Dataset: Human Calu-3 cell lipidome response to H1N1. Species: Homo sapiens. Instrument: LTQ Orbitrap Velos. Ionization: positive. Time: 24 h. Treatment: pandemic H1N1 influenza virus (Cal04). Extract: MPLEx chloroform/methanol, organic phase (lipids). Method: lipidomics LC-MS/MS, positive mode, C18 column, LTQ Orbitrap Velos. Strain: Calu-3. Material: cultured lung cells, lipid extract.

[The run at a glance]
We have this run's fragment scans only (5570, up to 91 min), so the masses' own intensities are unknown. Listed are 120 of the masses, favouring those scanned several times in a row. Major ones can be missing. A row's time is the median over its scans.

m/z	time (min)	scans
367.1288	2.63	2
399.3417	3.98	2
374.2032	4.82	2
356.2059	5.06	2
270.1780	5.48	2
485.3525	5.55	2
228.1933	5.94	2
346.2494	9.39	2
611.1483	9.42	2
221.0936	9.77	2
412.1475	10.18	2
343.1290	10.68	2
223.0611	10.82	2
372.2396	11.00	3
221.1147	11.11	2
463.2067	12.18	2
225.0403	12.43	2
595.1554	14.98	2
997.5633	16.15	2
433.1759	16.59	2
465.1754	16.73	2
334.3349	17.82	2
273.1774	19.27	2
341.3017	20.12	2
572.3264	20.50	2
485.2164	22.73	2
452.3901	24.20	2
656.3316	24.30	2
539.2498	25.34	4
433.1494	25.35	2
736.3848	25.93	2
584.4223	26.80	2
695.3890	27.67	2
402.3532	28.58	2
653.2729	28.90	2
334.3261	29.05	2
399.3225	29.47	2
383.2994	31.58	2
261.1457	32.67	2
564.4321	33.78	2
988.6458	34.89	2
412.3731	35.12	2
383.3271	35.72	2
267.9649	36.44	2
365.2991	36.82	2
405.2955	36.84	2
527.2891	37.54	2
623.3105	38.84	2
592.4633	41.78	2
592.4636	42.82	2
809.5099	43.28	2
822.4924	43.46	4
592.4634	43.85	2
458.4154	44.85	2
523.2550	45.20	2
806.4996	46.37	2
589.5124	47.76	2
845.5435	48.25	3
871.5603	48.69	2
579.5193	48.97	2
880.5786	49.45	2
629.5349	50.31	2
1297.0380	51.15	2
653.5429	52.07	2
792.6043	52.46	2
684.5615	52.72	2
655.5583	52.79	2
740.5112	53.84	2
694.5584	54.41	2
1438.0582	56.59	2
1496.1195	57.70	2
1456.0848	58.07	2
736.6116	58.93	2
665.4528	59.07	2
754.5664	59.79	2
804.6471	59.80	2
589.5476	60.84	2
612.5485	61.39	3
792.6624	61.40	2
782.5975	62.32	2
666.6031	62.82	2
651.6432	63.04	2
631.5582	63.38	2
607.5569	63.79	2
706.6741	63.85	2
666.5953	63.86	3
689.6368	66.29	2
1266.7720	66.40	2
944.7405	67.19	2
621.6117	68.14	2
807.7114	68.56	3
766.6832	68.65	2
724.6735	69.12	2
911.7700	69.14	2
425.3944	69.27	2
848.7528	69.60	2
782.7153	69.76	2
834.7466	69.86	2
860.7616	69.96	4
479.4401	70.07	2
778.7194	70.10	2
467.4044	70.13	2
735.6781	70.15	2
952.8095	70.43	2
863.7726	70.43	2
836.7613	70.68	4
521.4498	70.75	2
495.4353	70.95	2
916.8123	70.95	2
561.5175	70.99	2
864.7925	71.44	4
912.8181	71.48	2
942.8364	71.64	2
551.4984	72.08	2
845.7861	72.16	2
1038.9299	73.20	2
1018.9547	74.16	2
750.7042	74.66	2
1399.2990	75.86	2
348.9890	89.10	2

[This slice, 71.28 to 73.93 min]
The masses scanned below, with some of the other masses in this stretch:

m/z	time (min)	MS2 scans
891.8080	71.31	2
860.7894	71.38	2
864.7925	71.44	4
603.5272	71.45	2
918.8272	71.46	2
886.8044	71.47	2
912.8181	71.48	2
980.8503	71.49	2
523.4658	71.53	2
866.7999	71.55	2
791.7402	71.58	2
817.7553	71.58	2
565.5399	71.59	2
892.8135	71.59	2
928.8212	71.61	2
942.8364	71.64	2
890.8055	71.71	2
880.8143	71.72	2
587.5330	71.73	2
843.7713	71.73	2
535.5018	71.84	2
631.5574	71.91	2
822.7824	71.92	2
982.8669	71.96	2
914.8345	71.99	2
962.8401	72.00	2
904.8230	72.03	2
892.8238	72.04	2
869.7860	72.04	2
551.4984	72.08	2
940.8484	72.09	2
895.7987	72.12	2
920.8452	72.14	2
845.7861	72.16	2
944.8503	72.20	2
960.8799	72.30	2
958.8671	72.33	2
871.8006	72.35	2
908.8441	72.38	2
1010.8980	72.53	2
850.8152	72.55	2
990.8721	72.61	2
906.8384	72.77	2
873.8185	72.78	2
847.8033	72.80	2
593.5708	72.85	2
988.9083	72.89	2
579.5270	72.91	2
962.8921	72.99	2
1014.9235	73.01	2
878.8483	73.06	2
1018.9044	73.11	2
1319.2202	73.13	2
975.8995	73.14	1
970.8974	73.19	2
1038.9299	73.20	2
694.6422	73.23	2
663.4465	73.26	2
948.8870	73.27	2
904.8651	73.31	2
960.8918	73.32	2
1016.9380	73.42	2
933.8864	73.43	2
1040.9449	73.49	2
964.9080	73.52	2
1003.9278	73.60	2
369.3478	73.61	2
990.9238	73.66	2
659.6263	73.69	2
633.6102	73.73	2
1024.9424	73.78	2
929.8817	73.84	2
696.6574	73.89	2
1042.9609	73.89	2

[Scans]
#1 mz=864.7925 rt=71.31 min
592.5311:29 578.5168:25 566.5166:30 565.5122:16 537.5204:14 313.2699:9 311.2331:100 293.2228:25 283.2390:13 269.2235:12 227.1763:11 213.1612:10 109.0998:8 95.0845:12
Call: C54H106NO6+; most likely C54H102O6 as [M+NH4]+. No structure assigned.
Assigned peaks: 95.0845 C7H11+; 109.0998 C8H13+; 213.1612 C16H21+; 227.1763 C17H23+; 269.2235 C20H29+; 283.2390 C21H31+; 293.2228 C22H29+; 311.2331 C22H31O+; 313.2699 C19H37O3+; 565.5122 C36H69O4+

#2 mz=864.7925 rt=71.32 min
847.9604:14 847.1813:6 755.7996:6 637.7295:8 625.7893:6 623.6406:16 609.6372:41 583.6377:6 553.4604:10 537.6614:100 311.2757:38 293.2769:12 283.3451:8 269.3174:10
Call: Best ion formula, uncertain: C54H106NO6+. This scan alone may not settle the call.

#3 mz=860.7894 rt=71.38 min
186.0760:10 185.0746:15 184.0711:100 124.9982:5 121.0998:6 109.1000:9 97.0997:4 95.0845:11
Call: Low-mass fragments fit 121.0998 C9H13+, 109.1000 C8H13+, 95.0845 C7H11+.

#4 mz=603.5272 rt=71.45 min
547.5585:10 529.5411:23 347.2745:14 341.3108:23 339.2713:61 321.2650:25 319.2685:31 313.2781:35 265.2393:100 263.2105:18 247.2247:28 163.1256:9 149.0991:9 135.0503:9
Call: The ion is C39H71O4+. This scan alone may not settle the call. Some main peaks are unassigned, so the spectrum may be mixed.

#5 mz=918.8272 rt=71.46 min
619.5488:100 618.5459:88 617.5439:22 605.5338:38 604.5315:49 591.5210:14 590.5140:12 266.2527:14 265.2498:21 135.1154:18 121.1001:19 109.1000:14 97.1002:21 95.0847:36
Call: Low-mass fragments fit 135.1154 C10H15+, 121.1001 C9H13+, 109.1000 C8H13+, 97.1002 C7H13+, 95.0847 C7H11+.

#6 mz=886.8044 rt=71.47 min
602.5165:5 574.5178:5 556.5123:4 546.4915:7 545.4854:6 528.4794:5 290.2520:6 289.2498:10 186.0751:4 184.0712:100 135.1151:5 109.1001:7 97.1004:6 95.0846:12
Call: Low-mass fragments fit 135.1151 C10H15+, 109.1001 C8H13+, 97.1004 C7H13+, 95.0846 C7H11+.

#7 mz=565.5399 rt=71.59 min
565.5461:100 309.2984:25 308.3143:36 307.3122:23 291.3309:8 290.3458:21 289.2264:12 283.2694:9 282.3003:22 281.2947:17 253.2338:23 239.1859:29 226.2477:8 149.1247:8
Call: No annotation.

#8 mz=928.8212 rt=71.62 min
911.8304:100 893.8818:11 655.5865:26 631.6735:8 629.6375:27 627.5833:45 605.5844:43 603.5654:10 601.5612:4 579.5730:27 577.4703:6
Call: The ion is C59H110NO6+. This scan alone may not settle the call.

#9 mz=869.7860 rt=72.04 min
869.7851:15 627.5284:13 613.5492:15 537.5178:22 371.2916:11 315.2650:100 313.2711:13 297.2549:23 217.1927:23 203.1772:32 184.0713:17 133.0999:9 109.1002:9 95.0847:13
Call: C57H105O5+; most likely C57H104O5 as [M+H]+. No structure assigned. Class: Glycerolipids.
Assigned peaks: 95.0847 C7H11+; 109.1002 C8H13+; 133.0999 C10H13+; 203.1772 C15H23+; 217.1927 C16H25+; 297.2549 C22H33+; 313.2711 C19H37O3+; 315.2650 C22H35O+; 537.5178 C35H69O3+; 613.5492 C41H73O3+; 627.5284 C41H71O4+; 869.7851 C57H105O5+ precursor

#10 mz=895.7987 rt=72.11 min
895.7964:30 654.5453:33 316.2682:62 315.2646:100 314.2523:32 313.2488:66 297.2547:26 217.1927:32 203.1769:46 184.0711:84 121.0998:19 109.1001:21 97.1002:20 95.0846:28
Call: Low-mass fragments fit 121.0998 C9H13+, 109.1001 C8H13+, 97.1002 C7H13+, 95.0846 C7H11+.

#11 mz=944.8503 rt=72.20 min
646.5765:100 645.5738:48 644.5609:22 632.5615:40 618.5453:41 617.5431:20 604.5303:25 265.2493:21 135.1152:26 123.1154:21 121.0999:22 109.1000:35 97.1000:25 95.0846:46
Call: Low-mass fragments fit 135.1152 C10H15+, 123.1154 C9H15+, 121.0999 C9H13+, 109.1000 C8H13+, 97.1000 C7H13+, 95.0846 C7H11+.

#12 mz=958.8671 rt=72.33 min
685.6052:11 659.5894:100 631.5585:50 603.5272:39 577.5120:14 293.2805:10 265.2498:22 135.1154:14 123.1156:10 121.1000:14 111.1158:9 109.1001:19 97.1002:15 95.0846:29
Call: Lipid: TG 58:3 (C61H112O6, [M+NH4]+).
Assigned peaks: 95.0846 C7H11+; 97.1002 C7H13+; 109.1001 C8H13+; 111.1158 C8H15+; 121.1000 C9H13+; 123.1156 C9H15+; 135.1154 C10H15+; 265.2498 C18H33O+; 293.2805 C20H37O+; 577.5120 C37H69O4+; 603.5272 C39H71O4+; 631.5585 C41H75O4+; 659.5894 C43H79O4+; 685.6052 C45H81O4+

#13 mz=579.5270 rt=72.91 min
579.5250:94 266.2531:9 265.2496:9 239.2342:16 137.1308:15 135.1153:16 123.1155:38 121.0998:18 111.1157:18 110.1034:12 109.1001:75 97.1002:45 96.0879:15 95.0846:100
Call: Low-mass fragments fit 137.1308 C10H17+, 135.1153 C10H15+, 123.1155 C9H15+, 121.0998 C9H13+, 111.1157 C8H15+, 109.1001 C8H13+, 97.1002 C7H13+, 95.0846 C7H11+.

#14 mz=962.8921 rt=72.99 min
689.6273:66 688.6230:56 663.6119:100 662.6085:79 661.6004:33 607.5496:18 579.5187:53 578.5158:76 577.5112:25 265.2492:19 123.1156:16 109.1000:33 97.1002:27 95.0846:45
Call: Best ion formula, uncertain: C61H118NO6+. What was isolated is the M+2 isotope of that ion.

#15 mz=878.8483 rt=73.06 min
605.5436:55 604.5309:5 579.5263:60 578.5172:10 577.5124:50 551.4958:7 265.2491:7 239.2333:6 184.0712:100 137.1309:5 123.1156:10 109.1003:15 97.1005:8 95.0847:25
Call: Low-mass fragments fit 123.1156 C9H15+, 109.1003 C8H13+, 97.1005 C7H13+, 95.0847 C7H11+.

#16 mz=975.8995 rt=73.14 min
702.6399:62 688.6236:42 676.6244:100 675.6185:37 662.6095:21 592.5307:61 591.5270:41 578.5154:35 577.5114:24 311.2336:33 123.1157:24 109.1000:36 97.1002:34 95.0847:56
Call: Level 4: C61H119N2O6+.
Assigned peaks: 95.0847 C7H11+; 97.1002 C7H13+; 109.1000 C8H13+; 123.1157 C9H15+; 311.2336 C22H31O+; 577.5114 C37H69O4+; 591.5270 C38H71O4+; 675.6185 C39H83N2O6+

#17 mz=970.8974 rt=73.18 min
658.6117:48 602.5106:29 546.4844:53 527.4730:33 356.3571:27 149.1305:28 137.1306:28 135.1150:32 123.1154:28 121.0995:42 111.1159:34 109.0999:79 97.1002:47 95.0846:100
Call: Low-mass fragments fit 149.1305 C11H17+, 137.1306 C10H17+, 135.1150 C10H15+, 123.1154 C9H15+, 121.0995 C9H13+, 111.1159 C8H15+, 109.0999 C8H13+, 97.1002 C7H13+, 95.0846 C7H11+.

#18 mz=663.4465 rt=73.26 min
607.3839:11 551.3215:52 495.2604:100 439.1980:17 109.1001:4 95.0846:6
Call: [M+H]+ of C42H63O4P, probably Tris(2,4-di-tert-butylphenyl)phosphate, CC(C)(C)c1ccc(OP(=O)(Oc2ccc(C(C)(C)C)cc2C(C)(C)C)Oc2ccc(C(C)(C)C)cc2C(C)(C)C)c(C(C)(C)C)c1.
Assigned peaks: 95.0846 C7H11+; 109.1001 C8H13+; 439.1980 C26H32O4P+; 495.2604 C30H40O4P+; 551.3215 C34H48O4P+; 607.3839 C38H56O4P+
Ranked candidates for C42H63O4P [M+H]+: Tris(2,4-di-tert-butylphenyl)phosphate, CC(C)(C)c1ccc(OP(=O)(Oc2ccc(C(C)(C)C)cc2C(C)(C)C)Oc2ccc(C(C)(C)C)cc2C(C)(C)C)c(C(C)(C)C)c1 (80%); tris(3,5-ditert-butylphenyl) phosphate, CC(C)(C)c1cc(OP(=O)(Oc2cc(C(C)(C)C)cc(C(C)(C)C)c2)Oc2cc(C(C)(C)C)cc(C(C)(C)C)c2)cc(C(C)(C)C)c1 (4%); something else (16%)

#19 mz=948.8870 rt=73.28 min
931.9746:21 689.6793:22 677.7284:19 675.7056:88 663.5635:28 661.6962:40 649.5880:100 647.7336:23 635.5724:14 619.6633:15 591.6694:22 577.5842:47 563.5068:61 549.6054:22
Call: Best ion formula, uncertain: C60H118NO6+.

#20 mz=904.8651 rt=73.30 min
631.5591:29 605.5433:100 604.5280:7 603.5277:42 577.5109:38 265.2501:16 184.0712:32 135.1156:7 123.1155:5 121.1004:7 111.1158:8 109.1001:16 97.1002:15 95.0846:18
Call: Low-mass fragments fit 135.1156 C10H15+, 123.1155 C9H15+, 111.1158 C8H15+, 109.1001 C8H13+, 97.1002 C7H13+, 95.0846 C7H11+.

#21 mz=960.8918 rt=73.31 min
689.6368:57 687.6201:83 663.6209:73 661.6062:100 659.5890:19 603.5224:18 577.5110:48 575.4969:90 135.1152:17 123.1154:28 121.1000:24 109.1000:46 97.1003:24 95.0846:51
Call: Low-mass fragments fit 135.1152 C10H15+, 123.1154 C9H15+, 121.1000 C9H13+, 109.1000 C8H13+, 97.1003 C7H13+, 95.0846 C7H11+.

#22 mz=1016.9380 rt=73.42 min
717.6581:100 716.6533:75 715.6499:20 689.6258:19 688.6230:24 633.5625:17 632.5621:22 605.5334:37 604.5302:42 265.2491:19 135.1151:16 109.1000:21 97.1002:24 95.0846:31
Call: Low-mass fragments fit 135.1151 C10H15+, 109.1000 C8H13+, 97.1002 C7H13+, 95.0846 C7H11+.

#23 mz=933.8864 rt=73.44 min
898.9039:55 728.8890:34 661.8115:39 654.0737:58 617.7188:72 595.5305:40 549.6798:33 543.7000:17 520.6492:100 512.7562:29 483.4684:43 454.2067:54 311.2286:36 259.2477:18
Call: Best ion formula, uncertain: C59H117N2O5+. This ion alone may not settle the call.

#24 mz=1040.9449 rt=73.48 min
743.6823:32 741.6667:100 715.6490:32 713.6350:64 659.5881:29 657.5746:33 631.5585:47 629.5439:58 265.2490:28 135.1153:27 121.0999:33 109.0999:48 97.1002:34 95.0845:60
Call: Best ion formula, uncertain: C67H126NO6+.
Assigned peaks: 95.0845 C7H11+; 97.1002 C7H13+; 109.0999 C8H13+; 121.0999 C9H13+; 135.1153 C10H15+; 265.2490 C18H33O+; 629.5439 C41H73O4+; 631.5585 C41H75O4+; 657.5746 C43H77O4+; 713.6350 C47H85O4+; 741.6667 C49H89O4+; 743.6823 C49H91O4+

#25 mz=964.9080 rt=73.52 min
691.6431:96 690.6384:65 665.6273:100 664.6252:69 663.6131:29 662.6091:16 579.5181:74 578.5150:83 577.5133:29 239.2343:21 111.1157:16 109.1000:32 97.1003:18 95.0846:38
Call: Low-mass fragments fit 111.1157 C8H15+, 109.1000 C8H13+, 97.1003 C7H13+, 95.0846 C7H11+.

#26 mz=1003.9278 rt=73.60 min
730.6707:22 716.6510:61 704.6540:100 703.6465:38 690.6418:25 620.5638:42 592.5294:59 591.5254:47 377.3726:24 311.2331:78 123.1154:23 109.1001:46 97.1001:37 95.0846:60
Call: Low-mass fragments fit 123.1154 C9H15+, 109.1001 C8H13+, 97.1001 C7H13+, 95.0846 C7H11+.

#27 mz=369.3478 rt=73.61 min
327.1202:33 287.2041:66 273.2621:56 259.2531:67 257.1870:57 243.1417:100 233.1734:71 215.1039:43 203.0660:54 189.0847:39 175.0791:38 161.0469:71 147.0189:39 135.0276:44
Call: The ion is C27H45+. This scan alone may not settle the call. Some main peaks are unassigned, so the spectrum may be mixed.

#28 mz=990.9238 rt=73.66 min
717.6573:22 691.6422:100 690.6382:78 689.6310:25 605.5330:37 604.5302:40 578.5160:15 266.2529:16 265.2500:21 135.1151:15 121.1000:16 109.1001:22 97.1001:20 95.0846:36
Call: Low-mass fragments fit 135.1151 C10H15+, 121.1000 C9H13+, 109.1001 C8H13+, 97.1001 C7H13+, 95.0846 C7H11+.

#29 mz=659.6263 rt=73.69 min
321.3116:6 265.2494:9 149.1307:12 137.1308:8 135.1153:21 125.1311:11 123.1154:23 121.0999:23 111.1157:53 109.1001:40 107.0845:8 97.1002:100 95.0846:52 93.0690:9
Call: Ranked ion formulas (unconfirmed): C44H83O3+, score 0.57. If C44H83O3+: fragment formulas: 321.3116 C22H41O+, 265.2494 C18H33O+, 149.1307 C11H17+, 137.1308 C10H17+, 135.1153 C10H15+, 125.1311 C9H17+, 123.1154 C9H15+, 121.0999 C9H13+, 111.1157 C8H15+, 109.1001 C8H13+, 107.0845 C8H11+, 97.1002 C7H13+, 95.0846 C7H11+, 93.0690 C7H9+.

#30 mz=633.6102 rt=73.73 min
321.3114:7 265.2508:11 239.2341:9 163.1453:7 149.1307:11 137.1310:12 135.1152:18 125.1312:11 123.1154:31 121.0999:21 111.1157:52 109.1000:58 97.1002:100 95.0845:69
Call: Low-mass fragments fit 149.1307 C11H17+, 137.1310 C10H17+, 135.1152 C10H15+, 125.1312 C9H17+, 123.1154 C9H15+, 121.0999 C9H13+, 111.1157 C8H15+, 109.1000 C8H13+, 97.1002 C7H13+, 95.0845 C7H11+. Ranked ion formulas (unconfirmed): C42H81O3+, score 0.22.

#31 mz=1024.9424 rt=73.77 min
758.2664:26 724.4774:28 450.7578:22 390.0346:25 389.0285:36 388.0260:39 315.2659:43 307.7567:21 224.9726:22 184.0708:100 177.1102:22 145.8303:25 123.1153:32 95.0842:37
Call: Low-mass fragments fit 123.1153 C9H15+, 95.0842 C7H11+.

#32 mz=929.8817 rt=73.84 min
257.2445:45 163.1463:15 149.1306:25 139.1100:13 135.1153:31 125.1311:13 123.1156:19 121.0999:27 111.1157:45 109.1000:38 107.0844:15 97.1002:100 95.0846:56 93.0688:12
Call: C61H117O5+; most likely C61H116O5 as [M+H]+. No structure assigned.
Assigned peaks: 93.0688 C7H9+; 95.0846 C7H11+; 97.1002 C7H13+; 107.0844 C8H11+; 109.1000 C8H13+; 111.1157 C8H15+; 121.0999 C9H13+; 123.1156 C9H15+; 125.1311 C9H17+; 135.1153 C10H15+; 139.1100 C9H15O+; 149.1306 C11H17+; 163.1463 C12H19+; 257.2445 C16H33O2+

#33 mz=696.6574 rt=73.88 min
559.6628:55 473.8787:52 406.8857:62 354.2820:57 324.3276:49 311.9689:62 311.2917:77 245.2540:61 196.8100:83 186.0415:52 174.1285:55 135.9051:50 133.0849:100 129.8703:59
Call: Best ion formula, uncertain: C47H86NO2+. This scan alone may not settle the call.

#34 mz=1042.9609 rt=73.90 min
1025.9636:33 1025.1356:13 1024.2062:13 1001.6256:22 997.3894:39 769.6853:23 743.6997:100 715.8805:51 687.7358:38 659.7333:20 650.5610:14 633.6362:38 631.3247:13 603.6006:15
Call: The ion is C67H128NO6+. This scan alone may not settle the call.

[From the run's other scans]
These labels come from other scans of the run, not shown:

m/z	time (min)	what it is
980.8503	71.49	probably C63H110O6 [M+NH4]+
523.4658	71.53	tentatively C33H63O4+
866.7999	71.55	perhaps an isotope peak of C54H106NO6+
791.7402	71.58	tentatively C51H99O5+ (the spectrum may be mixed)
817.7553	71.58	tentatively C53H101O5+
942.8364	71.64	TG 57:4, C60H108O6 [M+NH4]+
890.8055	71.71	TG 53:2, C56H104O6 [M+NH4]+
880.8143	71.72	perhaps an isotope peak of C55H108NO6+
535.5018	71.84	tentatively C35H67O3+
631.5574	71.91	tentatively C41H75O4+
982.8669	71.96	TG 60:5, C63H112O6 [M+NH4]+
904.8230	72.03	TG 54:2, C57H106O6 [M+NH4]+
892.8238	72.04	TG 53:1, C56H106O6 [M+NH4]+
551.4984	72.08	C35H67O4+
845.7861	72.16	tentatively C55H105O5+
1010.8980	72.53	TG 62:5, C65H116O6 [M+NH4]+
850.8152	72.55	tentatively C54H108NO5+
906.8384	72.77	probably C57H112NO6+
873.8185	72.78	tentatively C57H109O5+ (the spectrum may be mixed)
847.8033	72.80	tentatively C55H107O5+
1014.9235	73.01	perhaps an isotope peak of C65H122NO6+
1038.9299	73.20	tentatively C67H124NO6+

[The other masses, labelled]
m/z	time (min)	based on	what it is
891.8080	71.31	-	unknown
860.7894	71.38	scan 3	unknown
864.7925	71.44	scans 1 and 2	probably C54H102O6 [M+NH4]+
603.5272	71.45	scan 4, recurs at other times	probably C39H71O4+ (the spectrum may be mixed) (perhaps background, or a peak's tail)
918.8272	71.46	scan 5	unknown
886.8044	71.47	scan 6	unknown
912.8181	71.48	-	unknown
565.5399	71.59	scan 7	unknown
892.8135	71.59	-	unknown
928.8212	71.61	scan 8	probably C59H110NO6+
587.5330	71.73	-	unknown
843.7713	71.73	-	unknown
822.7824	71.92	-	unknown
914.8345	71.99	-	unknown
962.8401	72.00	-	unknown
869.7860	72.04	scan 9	probably C57H104O5 [M+H]+
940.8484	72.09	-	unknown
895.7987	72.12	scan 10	unknown
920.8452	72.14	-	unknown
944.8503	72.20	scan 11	unknown
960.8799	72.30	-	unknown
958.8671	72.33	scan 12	TG 58:3, C61H112O6 [M+NH4]+
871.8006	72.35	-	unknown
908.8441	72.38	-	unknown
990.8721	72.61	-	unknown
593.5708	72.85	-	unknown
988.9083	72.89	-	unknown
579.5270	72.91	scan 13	unknown
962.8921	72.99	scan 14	perhaps an isotope peak of C61H118NO6+
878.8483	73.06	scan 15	unknown
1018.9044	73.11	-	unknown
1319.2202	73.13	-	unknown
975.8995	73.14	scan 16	C61H119N2O6+
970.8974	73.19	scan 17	unknown
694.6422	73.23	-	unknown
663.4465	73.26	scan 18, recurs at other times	likely Tris(2,4-di-tert-butylphenyl)phosphate, C42H63O4P [M+H]+, usually a lab contaminant (perhaps background, or a peak's tail)
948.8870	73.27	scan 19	tentatively C60H118NO6+
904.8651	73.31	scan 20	unknown
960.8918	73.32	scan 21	unknown
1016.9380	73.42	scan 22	unknown
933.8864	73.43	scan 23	tentatively C59H117N2O5+
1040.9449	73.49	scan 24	tentatively C67H126NO6+
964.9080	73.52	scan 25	unknown
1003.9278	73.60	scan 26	unknown
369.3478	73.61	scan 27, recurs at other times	probably C27H45+ (the spectrum may be mixed) (perhaps background, or a peak's tail)
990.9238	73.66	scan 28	unknown
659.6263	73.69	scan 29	unknown
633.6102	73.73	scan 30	unknown
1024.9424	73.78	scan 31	unknown
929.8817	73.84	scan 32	probably C61H116O5 [M+H]+
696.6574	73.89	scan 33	tentatively C47H86NO2+
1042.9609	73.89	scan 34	probably C67H128NO6+